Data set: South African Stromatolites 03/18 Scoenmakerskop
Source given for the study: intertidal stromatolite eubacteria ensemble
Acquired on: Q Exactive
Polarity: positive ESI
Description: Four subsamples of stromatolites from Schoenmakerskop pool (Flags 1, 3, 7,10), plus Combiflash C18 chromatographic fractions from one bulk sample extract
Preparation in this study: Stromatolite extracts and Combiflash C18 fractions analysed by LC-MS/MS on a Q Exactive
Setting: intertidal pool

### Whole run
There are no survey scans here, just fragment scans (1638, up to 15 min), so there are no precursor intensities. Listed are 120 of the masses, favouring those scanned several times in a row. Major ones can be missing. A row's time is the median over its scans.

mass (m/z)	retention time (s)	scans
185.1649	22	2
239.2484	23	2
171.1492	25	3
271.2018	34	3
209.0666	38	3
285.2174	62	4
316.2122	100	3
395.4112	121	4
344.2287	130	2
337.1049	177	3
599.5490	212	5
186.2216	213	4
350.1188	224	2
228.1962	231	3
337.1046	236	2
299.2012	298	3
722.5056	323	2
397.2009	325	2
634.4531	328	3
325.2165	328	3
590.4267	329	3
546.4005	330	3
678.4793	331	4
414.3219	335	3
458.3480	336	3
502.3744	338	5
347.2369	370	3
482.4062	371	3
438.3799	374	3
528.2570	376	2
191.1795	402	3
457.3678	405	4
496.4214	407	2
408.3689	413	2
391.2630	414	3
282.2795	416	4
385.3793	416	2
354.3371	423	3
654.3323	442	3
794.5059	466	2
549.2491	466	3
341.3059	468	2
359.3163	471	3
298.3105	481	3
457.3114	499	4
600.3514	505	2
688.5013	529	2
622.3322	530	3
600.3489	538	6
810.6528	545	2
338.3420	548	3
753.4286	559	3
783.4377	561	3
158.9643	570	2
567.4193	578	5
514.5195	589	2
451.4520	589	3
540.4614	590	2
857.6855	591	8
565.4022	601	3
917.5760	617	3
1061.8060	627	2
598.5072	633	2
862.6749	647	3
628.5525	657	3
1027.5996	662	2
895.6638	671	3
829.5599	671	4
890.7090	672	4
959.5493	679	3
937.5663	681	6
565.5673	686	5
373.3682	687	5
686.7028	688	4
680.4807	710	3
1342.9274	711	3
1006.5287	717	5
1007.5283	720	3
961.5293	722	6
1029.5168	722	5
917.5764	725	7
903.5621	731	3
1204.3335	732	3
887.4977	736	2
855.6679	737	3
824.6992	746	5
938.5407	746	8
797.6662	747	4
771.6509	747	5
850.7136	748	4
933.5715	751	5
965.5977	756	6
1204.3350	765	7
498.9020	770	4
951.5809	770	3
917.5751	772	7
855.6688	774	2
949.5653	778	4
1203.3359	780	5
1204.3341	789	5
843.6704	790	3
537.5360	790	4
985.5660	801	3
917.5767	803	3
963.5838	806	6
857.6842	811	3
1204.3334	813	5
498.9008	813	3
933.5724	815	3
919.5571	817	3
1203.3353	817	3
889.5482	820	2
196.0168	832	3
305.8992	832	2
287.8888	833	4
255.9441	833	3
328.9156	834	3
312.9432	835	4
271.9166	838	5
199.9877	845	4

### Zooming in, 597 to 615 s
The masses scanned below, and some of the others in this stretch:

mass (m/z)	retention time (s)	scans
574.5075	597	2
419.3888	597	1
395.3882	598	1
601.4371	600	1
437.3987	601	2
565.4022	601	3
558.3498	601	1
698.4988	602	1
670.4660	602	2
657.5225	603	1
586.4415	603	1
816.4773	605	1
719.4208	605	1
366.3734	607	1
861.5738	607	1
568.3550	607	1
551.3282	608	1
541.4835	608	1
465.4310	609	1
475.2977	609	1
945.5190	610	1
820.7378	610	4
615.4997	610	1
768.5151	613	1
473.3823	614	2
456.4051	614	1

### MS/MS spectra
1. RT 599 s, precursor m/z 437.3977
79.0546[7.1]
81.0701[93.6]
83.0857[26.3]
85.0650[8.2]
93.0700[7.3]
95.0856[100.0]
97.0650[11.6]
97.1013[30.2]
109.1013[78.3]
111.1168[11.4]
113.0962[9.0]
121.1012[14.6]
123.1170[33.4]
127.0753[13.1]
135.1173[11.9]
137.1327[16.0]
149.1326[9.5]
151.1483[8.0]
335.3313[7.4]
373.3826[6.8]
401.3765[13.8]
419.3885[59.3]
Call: Ion formula C28H53O3+; adduct and structure open. Estimated probability 0.97.
Fragment ions:
- m/z 419.3885 C28H51O2+ (loss of H2O)
- m/z 373.3826 C27H49+ (loss of CH2O2 + H2O)
- m/z 335.3313 C23H43O+
- m/z 151.1483 C11H19+
- m/z 149.1326 C11H17+
- m/z 137.1327 C10H17+
- m/z 135.1173 C10H15+
- m/z 127.0753 C7H11O2+
- m/z 123.1170 C9H15+
- m/z 121.1012 C9H13+
- m/z 113.0962 C7H13O+
- m/z 111.1168 C8H15+
- m/z 109.1013 C8H13+
- m/z 97.1013 C7H13+
- m/z 97.0650 C6H9O+
- m/z 95.0856 C7H11+
- m/z 93.0700 C7H9+
- m/z 85.0650 C5H9O+
- m/z 83.0857 C6H11+
- m/z 81.0701 C6H9+
- m/z 79.0546 C6H7+

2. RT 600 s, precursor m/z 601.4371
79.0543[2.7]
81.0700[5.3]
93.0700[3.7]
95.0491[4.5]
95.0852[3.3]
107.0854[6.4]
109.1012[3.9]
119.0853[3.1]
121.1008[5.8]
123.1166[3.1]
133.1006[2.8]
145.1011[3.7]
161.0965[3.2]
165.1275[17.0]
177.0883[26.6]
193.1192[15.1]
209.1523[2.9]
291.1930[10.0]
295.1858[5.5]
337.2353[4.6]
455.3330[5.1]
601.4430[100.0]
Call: Low-mass fragments fit 165.1275 C11H17O+, 145.1011 C11H13+, 123.1166 C9H15+, 121.1008 C9H13+, 119.0853 C9H11+, 109.1012 C8H13+, 107.0854 C8H11+, 95.0852 C7H11+, 95.0491 C6H7O+, 93.0700 C7H9+, 81.0700 C6H9+, 79.0543 C6H7+. Formula: undetermined. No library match.

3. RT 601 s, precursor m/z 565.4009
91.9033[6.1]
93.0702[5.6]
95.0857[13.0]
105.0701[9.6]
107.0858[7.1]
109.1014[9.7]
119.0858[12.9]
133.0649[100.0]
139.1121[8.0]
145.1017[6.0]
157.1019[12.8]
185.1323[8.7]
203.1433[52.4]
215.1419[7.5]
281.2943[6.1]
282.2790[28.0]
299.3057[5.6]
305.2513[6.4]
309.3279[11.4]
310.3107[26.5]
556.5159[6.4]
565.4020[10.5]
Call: Tentative formulas, best first: C35H53N2O4+ 0.56. Assuming C35H53N2O4+: fragment formulas: 310.3107 C20H40NO+, 309.3279 C20H41N2+, 299.3057 C18H39N2O+, 282.2790 C18H36NO+, 203.1433 C14H19O+, 185.1323 C14H17+, 157.1019 C12H13+, 145.1017 C11H13+, 139.1121 C9H15O+, 133.0649 C9H9O+, 119.0858 C9H11+, 109.1014 C8H13+, 107.0858 C8H11+, 105.0701 C8H9+, 95.0857 C7H11+, 93.0702 C7H9+. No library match.

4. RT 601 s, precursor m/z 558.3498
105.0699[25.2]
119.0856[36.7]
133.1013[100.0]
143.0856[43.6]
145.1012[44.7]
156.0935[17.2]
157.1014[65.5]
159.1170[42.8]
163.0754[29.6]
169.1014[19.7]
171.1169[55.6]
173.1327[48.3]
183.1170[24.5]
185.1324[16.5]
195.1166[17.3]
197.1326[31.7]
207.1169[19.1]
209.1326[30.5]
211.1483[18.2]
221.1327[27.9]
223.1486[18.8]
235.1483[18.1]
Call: Low-mass fragments fit 173.1327 C13H17+, 171.1169 C13H15+, 169.1014 C13H13+, 159.1170 C12H15+, 157.1014 C12H13+, 145.1012 C11H13+, 143.0856 C11H11+, 133.1013 C10H13+, 119.0856 C9H11+, 105.0699 C8H9+. Tentative formulas, best first: C25H52NO12+ 0.42. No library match.

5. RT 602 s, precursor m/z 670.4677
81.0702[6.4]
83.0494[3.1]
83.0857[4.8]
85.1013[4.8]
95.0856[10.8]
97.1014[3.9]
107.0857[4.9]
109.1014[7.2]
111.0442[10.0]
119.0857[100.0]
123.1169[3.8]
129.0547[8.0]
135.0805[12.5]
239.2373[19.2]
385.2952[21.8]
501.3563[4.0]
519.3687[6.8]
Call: Likely formula C40H60O7 ([M+NH4]+, ion C40H64NO7+). Estimated probability 0.79.
Fragment ions:
- m/z 519.3687 C31H51O6+
- m/z 385.2952 C22H41O5+
- m/z 239.2373 C16H31O+
- m/z 135.0805 C9H11O+
- m/z 129.0547 C6H9O3+
- m/z 119.0857 C9H11+
- m/z 111.0442 C6H7O2+
- m/z 109.1014 C8H13+
- m/z 107.0857 C8H11+
- m/z 95.0856 C7H11+
- m/z 85.1013 C6H13+
- m/z 83.0857 C6H11+
- m/z 81.0702 C6H9+

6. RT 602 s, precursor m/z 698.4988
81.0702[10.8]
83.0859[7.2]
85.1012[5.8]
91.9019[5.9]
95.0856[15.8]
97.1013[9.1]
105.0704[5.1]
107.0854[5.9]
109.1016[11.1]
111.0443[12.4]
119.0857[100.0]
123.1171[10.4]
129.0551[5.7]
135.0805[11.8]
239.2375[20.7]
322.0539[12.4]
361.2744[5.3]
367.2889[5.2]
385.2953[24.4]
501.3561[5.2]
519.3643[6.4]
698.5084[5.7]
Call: Low-mass fragments fit 135.0805 C9H11O+, 129.0551 C6H9O3+, 123.1171 C9H15+, 119.0857 C9H11+, 111.0443 C6H7O2+, 109.1016 C8H13+, 107.0854 C8H11+, 105.0704 C8H9+, 97.1013 C7H13+, 95.0856 C7H11+, 85.1012 C6H13+, 83.0859 C6H11+, 81.0702 C6H9+. Formula: undetermined. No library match.

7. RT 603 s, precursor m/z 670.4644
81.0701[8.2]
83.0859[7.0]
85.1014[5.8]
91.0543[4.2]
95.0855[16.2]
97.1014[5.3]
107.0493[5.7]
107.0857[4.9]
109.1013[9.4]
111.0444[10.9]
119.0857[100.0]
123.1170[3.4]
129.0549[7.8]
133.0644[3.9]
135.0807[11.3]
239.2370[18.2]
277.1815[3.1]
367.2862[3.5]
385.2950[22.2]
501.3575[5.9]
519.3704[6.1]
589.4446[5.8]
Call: Formula only (level 4): ion C35H64N3O9+; adduct uncertain.
Fragment ions:
- m/z 589.4446 C31H61N2O8+ (loss of C4H3NO)
- m/z 519.3704 C31H51O6+
- m/z 385.2950 C22H41O5+
- m/z 239.2370 C16H31O+
- m/z 135.0807 C9H11O+
- m/z 129.0549 C6H9O3+
- m/z 119.0857 C9H11+
- m/z 111.0444 C6H7O2+
- m/z 109.1013 C8H13+
- m/z 107.0857 C8H11+
- m/z 107.0493 C7H7O+
- m/z 97.1014 C7H13+
- m/z 95.0855 C7H11+
- m/z 91.0543 C7H7+
- m/z 85.1014 C6H13+
- m/z 83.0859 C6H11+
- m/z 81.0701 C6H9+

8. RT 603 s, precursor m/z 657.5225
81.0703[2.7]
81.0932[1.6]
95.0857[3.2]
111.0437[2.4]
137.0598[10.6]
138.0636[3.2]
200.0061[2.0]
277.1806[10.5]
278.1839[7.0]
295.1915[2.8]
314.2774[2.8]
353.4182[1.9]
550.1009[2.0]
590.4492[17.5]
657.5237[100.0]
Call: Low-mass fragments fit 95.0857 C7H11+, 81.0703 C6H9+. Formula: undetermined. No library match.

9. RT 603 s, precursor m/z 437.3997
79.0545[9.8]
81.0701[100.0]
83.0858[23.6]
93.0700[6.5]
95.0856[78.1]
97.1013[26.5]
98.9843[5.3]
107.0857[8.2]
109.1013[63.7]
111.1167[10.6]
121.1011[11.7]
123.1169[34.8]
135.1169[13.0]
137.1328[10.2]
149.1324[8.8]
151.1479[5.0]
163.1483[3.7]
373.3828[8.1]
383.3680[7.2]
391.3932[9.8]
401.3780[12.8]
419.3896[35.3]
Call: Ion formula C28H53O3+; adduct and structure open. Estimated probability 0.98.
Fragment ions:
- m/z 419.3896 C28H51O2+ (loss of H2O)
- m/z 401.3780 C28H49O+ (loss of 2 H2O)
- m/z 391.3932 C27H51O+ (loss of CH2O2)
- m/z 383.3680 C28H47+ (loss of 3 H2O)
- m/z 373.3828 C27H49+ (loss of CH2O2 + H2O)
- m/z 151.1479 C11H19+
- m/z 149.1324 C11H17+
- m/z 137.1328 C10H17+
- m/z 135.1169 C10H15+
- m/z 123.1169 C9H15+
- m/z 121.1011 C9H13+
- m/z 111.1167 C8H15+
- m/z 109.1013 C8H13+
- m/z 107.0857 C8H11+
- m/z 97.1013 C7H13+
- m/z 95.0856 C7H11+
- m/z 93.0700 C7H9+
- m/z 83.0858 C6H11+
- m/z 81.0701 C6H9+
- m/z 79.0545 C6H7+

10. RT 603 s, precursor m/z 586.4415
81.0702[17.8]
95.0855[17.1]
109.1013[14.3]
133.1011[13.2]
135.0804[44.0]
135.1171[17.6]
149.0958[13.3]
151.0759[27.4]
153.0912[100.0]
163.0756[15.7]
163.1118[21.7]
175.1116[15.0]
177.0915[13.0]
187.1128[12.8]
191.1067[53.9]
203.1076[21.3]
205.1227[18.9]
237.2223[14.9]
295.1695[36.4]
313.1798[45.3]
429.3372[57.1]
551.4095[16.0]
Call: Low-mass fragments fit 163.1118 C11H15O+, 151.0759 C9H11O2+, 135.1171 C10H15+, 135.0804 C9H11O+, 133.1011 C10H13+, 109.1013 C8H13+, 95.0855 C7H11+, 81.0702 C6H9+. Tentative formulas, best first: C31H60N3O7+ 0.20. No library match.

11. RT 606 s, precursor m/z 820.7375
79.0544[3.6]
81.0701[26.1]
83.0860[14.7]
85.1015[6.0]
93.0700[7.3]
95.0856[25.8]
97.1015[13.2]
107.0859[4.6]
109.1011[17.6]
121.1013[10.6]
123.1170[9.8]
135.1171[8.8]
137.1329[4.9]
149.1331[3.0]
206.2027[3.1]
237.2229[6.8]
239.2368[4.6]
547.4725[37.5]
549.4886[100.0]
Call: Lipid: TG 48:2 (C51H94O6, [M+NH4]+).
Fragment ions:
- m/z 549.4886 C35H65O4+
- m/z 547.4725 C35H63O4+
- m/z 239.2368 C16H31O+
- m/z 137.1329 C10H17+
- m/z 135.1171 C10H15+
- m/z 123.1170 C9H15+
- m/z 121.1013 C9H13+
- m/z 109.1011 C8H13+
- m/z 107.0859 C8H11+
- m/z 97.1015 C7H13+
- m/z 95.0856 C7H11+
- m/z 93.0700 C7H9+
- m/z 85.1015 C6H13+
- m/z 83.0860 C6H11+
- m/z 81.0701 C6H9+

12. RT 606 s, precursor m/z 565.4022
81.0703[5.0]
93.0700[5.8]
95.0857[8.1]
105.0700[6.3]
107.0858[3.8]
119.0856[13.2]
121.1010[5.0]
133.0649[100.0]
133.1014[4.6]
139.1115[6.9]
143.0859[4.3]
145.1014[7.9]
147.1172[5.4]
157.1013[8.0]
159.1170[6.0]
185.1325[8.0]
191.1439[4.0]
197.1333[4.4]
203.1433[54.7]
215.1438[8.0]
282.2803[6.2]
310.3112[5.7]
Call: Canthaxanthin (Euglenanone), C40H52O2, [M+H]+, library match (level 2). SMILES C(=CC1=C(C)C(=O)CCC1(C)C)C(C)=CC=CC(C)=CC=CC=C(C)C=CC=C(C)C=CC1=C(C)C(=O)CCC1(C)C.
Fragment ions:
- m/z 215.1438 C15H19O+
- m/z 203.1433 C14H19O+ (piece *C=C(C)C=CC1=C(C)C(=O)CCC1(C)C)
- m/z 197.1333 C15H17+
- m/z 191.1439 C13H19O+
- m/z 185.1325 C14H17+
- m/z 159.1170 C12H15+
- m/z 157.1013 C12H13+
- m/z 147.1172 C11H15+
- m/z 145.1014 C11H13+
- m/z 143.0859 C11H11+
- m/z 139.1115 C9H15O+ (piece *C1=C(C)C(=O)CCC1(C)C)
- m/z 133.1014 C10H13+
- m/z 133.0649 C9H9O+
- m/z 121.1010 C9H13+
- m/z 119.0856 C9H11+
- m/z 107.0858 C8H11+
- m/z 105.0700 C8H9+
- m/z 95.0857 C7H11+
- m/z 93.0700 C7H9+
- m/z 81.0703 C6H9+

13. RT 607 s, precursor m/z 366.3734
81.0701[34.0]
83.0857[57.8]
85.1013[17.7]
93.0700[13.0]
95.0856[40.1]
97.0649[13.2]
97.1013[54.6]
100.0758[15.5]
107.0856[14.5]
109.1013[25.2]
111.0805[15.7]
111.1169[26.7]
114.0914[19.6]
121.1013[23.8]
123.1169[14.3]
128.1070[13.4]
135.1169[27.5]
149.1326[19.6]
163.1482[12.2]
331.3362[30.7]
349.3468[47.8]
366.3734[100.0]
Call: Likely formula C24H47NO ([M+H]+, ion C24H48NO+). Estimated probability 0.93. Likely class: Fatty Acyls.
Fragment ions:
- m/z 366.3734 C24H48NO+ (precursor)
- m/z 349.3468 C24H45O+ (loss of NH3)
- m/z 331.3362 C24H43+ (loss of H2O + NH3)
- m/z 163.1482 C12H19+
- m/z 149.1326 C11H17+
- m/z 135.1169 C10H15+
- m/z 128.1070 C7H14NO+
- m/z 123.1169 C9H15+
- m/z 121.1013 C9H13+
- m/z 114.0914 C6H12NO+
- m/z 111.1169 C8H15+
- m/z 111.0805 C7H11O+
- m/z 109.1013 C8H13+
- m/z 107.0856 C8H11+
- m/z 100.0758 C5H10NO+
- m/z 97.1013 C7H13+
- m/z 97.0649 C6H9O+
- m/z 95.0856 C7H11+
- m/z 93.0700 C7H9+
- m/z 85.1013 C6H13+
- m/z 83.0857 C6H11+
- m/z 81.0701 C6H9+

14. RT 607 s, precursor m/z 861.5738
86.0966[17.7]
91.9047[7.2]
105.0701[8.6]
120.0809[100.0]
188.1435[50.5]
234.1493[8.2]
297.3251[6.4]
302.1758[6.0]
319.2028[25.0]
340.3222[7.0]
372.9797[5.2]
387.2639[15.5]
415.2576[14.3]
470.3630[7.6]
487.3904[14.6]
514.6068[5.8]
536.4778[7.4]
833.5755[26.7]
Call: Likely formula C50H76N4O8 ([M+H]+, ion C50H77N4O8+). Estimated probability 0.82. Likely class: Peptidomimetics.
Fragment ions:
- m/z 536.4778 C32H62N3O3+
- m/z 487.3904 C30H51N2O3+
- m/z 470.3630 C30H48NO3+
- m/z 415.2576 C21H37NO7+•
- m/z 387.2639 C23H35N2O3+
- m/z 340.3222 C21H42NO2+
- m/z 319.2028 C18H27N2O3+
- m/z 302.1758 C18H24NO3+
- m/z 234.1493 C14H20NO2+
- m/z 188.1435 C13H18N+
- m/z 120.0809 C8H10N+
- m/z 105.0701 C8H9+
- m/z 86.0966 C5H12N+

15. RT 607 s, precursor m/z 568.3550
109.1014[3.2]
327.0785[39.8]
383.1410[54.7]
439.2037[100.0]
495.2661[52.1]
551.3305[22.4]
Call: Likely formula C34H47O4P ([M+NH4]+, ion C34H51NO4P+). Estimated probability 0.86.
Fragment ions:
- m/z 551.3305 C34H48O4P+ (loss of NH3)
- m/z 495.2661 C30H40O4P+ (loss of C4H11N)
- m/z 439.2037 C26H32O4P+
- m/z 383.1410 C22H24O4P+
- m/z 327.0785 C18H16O4P+
Candidates for C34H47O4P [M+NH4]+, with the chance of each:
- bis(2,4-ditert-butylphenyl) phenyl phosphate, CC(C)(C)c1ccc(OP(=O)(Oc2ccccc2)Oc2ccc(C(C)(C)C)cc2C(C)(C)C)c(C(C)(C)C)c1, p=0.22
- CC(C)(C)c1ccc(OP(=O)(Oc2ccc(C(C)(C)C)cc2)Oc2ccc(C(C)(C)C)cc2C(C)(C)C)cc1 (in silico), p=0.12
- other, p=0.66

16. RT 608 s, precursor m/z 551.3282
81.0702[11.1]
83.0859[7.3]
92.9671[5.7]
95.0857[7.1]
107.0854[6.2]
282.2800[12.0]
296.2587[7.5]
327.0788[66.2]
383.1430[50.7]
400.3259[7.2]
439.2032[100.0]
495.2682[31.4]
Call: Elutes with scan 15, and together they fit one molecule, C34H47O4P, as [M+NH4]+ there and [M+H]+ here. [M+H]+ of C34H47O4P; best candidate, uncertain: bis(2,4-ditert-butylphenyl) phenyl phosphate, CC(C)(C)c1ccc(OP(=O)(Oc2ccccc2)Oc2ccc(C(C)(C)C)cc2C(C)(C)C)c(C(C)(C)C)c1. Estimated probability 0.53.
Fragment ions:
- m/z 495.2682 C30H40O4P+ (loss of C4H8)
- m/z 439.2032 C26H32O4P+
- m/z 327.0788 C18H16O4P+
- m/z 107.0854 C8H11+
- m/z 95.0857 C7H11+
- m/z 83.0859 C6H11+
- m/z 81.0702 C6H9+
Candidates for C34H47O4P [M+H]+, with the chance of each:
- bis(2,4-ditert-butylphenyl) phenyl phosphate, CC(C)(C)c1ccc(OP(=O)(Oc2ccccc2)Oc2ccc(C(C)(C)C)cc2C(C)(C)C)c(C(C)(C)C)c1, p=0.53
- other, p=0.47

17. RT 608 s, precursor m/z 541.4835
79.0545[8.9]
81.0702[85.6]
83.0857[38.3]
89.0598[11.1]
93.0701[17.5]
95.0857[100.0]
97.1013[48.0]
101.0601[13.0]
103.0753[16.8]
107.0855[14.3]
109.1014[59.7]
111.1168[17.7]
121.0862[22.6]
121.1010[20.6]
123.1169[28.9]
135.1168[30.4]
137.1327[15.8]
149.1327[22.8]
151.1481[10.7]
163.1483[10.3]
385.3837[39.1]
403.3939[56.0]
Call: Tentative formulas, best first: C33H65O5+ 0.79. The first would be C33H64O5 as [M+H]+. Assuming C33H65O5+: assigned product ions: 163.1483 C12H19+, 151.1481 C11H19+, 149.1327 C11H17+, 137.1327 C10H17+, 135.1168 C10H15+, 123.1169 C9H15+, 121.1010 C9H13+, 121.0862 C5H13O3+, 111.1168 C8H15+, 109.1014 C8H13+, 107.0855 C8H11+, 103.0753 C5H11O2+, 101.0601 C5H9O2+, 97.1013 C7H13+, 95.0857 C7H11+, 93.0701 C7H9+, 83.0857 C6H11+, 81.0702 C6H9+, 79.0545 C6H7+. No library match.

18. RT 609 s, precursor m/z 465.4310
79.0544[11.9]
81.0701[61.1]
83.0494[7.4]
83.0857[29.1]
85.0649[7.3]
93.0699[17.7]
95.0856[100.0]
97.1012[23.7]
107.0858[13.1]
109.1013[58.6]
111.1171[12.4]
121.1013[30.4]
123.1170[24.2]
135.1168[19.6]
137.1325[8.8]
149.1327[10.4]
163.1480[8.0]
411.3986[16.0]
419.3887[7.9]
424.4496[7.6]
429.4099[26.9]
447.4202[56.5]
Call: Ion formula C30H57O3+; adduct and structure open. Estimated probability 0.97.
Fragment ions:
- m/z 447.4202 C30H55O2+ (loss of H2O)
- m/z 429.4099 C30H53O+ (loss of 2 H2O)
- m/z 419.3887 C28H51O2+ (loss of C2H6O)
- m/z 411.3986 C30H51+ (loss of 3 H2O)
- m/z 163.1480 C12H19+
- m/z 149.1327 C11H17+
- m/z 137.1325 C10H17+
- m/z 135.1168 C10H15+
- m/z 123.1170 C9H15+
- m/z 121.1013 C9H13+
- m/z 111.1171 C8H15+
- m/z 109.1013 C8H13+
- m/z 107.0858 C8H11+
- m/z 97.1012 C7H13+
- m/z 95.0856 C7H11+
- m/z 93.0699 C7H9+
- m/z 85.0649 C5H9O+
- m/z 83.0857 C6H11+
- m/z 83.0494 C5H7O+
- m/z 81.0701 C6H9+
- m/z 79.0544 C6H7+

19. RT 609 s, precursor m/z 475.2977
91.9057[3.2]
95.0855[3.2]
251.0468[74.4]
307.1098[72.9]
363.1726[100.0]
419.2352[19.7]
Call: Likely formula C28H43O4P ([M+H]+, ion C28H44O4P+). Estimated probability 0.99. Likely class: Organic phosphoric acids and derivatives.
Fragment ions:
- m/z 419.2352 C24H36O4P+ (loss of C4H8)
- m/z 363.1726 C20H28O4P+
- m/z 307.1098 C16H20O4P+
- m/z 251.0468 C12H12O4P+
Candidates for C28H43O4P [M+H]+, with the chance of each:
- bis(2,4-ditert-butylphenyl) hydrogen phosphate, CC(C)(C)c1ccc(OP(=O)(O)Oc2ccc(C(C)(C)C)cc2C(C)(C)C)c(C(C)(C)C)c1, p=0.39
- other, p=0.61

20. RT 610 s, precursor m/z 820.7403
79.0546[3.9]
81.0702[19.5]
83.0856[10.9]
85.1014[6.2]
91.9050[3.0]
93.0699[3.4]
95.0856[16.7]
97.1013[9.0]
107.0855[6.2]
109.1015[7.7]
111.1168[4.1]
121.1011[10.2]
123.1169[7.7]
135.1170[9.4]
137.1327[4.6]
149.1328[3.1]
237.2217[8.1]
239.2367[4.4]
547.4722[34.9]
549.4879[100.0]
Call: Lipid: TG 48:2 (C51H94O6, [M+NH4]+).
Fragment ions:
- m/z 549.4879 C35H65O4+
- m/z 547.4722 C35H63O4+
- m/z 239.2367 C16H31O+
- m/z 237.2217 C16H29O+
- m/z 137.1327 C10H17+
- m/z 135.1170 C10H15+
- m/z 123.1169 C9H15+
- m/z 121.1011 C9H13+
- m/z 111.1168 C8H15+
- m/z 109.1015 C8H13+
- m/z 107.0855 C8H11+
- m/z 97.1013 C7H13+
- m/z 95.0856 C7H11+
- m/z 85.1014 C6H13+
- m/z 83.0856 C6H11+
- m/z 81.0702 C6H9+

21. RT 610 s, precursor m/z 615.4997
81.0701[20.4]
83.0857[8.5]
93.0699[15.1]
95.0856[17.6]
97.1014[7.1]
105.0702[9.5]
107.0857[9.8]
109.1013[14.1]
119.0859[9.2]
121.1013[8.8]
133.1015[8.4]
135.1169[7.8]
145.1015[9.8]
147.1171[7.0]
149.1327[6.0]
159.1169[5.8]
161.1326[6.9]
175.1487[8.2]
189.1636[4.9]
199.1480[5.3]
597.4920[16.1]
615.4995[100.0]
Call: Tentative composition C39H67O5+. Estimated probability 0.81.
Fragment ions:
- m/z 615.4995 C39H67O5+ (precursor)
- m/z 199.1480 C15H19+
- m/z 189.1636 C14H21+
- m/z 175.1487 C13H19+
- m/z 161.1326 C12H17+
- m/z 159.1169 C12H15+
- m/z 149.1327 C11H17+
- m/z 147.1171 C11H15+
- m/z 145.1015 C11H13+
- m/z 135.1169 C10H15+
- m/z 133.1015 C10H13+
- m/z 121.1013 C9H13+
- m/z 119.0859 C9H11+
- m/z 109.1013 C8H13+
- m/z 107.0857 C8H11+
- m/z 105.0702 C8H9+
- m/z 97.1014 C7H13+
- m/z 95.0856 C7H11+
- m/z 93.0699 C7H9+
- m/z 83.0857 C6H11+
- m/z 81.0701 C6H9+

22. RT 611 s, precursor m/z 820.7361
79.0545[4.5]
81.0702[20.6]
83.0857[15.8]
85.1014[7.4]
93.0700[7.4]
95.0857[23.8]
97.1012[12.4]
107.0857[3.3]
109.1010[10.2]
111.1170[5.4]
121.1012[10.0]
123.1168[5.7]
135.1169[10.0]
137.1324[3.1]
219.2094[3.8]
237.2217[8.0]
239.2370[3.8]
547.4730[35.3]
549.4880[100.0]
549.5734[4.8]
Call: [M+NH4]+ of TG 48:2, C51H94O6 (rule-based lipid annotation).
Fragment ions:
- m/z 549.4880 C35H65O4+
- m/z 547.4730 C35H63O4+
- m/z 237.2217 C16H29O+
- m/z 135.1169 C10H15+
- m/z 123.1168 C9H15+
- m/z 121.1012 C9H13+
- m/z 111.1170 C8H15+
- m/z 109.1010 C8H13+
- m/z 97.1012 C7H13+
- m/z 95.0857 C7H11+
- m/z 93.0700 C7H9+
- m/z 85.1014 C6H13+
- m/z 83.0857 C6H11+
- m/z 81.0702 C6H9+
- m/z 79.0545 C6H7+

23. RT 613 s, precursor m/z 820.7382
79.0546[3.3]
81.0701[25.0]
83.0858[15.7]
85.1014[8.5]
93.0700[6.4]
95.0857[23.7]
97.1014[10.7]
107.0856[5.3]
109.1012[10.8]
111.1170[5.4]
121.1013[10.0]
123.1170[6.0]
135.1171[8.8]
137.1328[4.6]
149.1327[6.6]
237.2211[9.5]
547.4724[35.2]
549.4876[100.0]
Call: triacylglycerol; TG 48:2; C51H94O6; [M+NH4]+.
Fragment ions:
- m/z 549.4876 C35H65O4+
- m/z 547.4724 C35H63O4+
- m/z 237.2211 C16H29O+
- m/z 149.1327 C11H17+
- m/z 137.1328 C10H17+
- m/z 135.1171 C10H15+
- m/z 123.1170 C9H15+
- m/z 121.1013 C9H13+
- m/z 111.1170 C8H15+
- m/z 109.1012 C8H13+
- m/z 107.0856 C8H11+
- m/z 97.1014 C7H13+
- m/z 95.0857 C7H11+
- m/z 93.0700 C7H9+
- m/z 85.1014 C6H13+
- m/z 83.0858 C6H11+
- m/z 81.0701 C6H9+

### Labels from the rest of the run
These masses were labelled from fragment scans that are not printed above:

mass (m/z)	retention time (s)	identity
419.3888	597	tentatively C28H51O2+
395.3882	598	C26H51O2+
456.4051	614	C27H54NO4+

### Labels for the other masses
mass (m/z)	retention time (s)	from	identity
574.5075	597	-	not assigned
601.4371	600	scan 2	not assigned
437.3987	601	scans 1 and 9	C28H53O3+
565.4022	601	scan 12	putatively Canthaxanthin (Euglenanone), C40H52O2 [M+H]+
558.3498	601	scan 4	not assigned
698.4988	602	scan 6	not assigned
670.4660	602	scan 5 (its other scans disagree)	probably C40H60O7 [M+NH4]+
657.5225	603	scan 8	not assigned
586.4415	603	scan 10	not assigned
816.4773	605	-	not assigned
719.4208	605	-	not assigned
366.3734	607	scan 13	probably C24H47NO [M+H]+
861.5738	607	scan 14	probably C50H76N4O8 [M+H]+
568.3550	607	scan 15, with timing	probably [M+NH4]+ of the molecule that gives 551.3282 (tentatively bis(2,4-ditert-butylphenyl) phenyl phosphate), usually a lab contaminant
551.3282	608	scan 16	tentatively bis(2,4-ditert-butylphenyl) phenyl phosphate, C34H47O4P [M+H]+, usually a lab contaminant
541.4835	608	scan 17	not assigned
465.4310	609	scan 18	C30H57O3+
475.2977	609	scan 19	probably C28H43O4P [M+H]+
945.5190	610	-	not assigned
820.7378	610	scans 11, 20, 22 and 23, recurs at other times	TG 48:2, C51H94O6 [M+NH4]+ (perhaps background, or a peak's tail)
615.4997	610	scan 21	tentatively C39H67O5+
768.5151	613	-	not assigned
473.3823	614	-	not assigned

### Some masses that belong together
- At 608 s, 2 masses probably come from one molecule, tentatively bis(2,4-ditert-butylphenyl) phenyl phosphate (C34H47O4P), usually a lab contaminant: 551.3282 [M+H]+ and 568.3550 [M+NH4]+.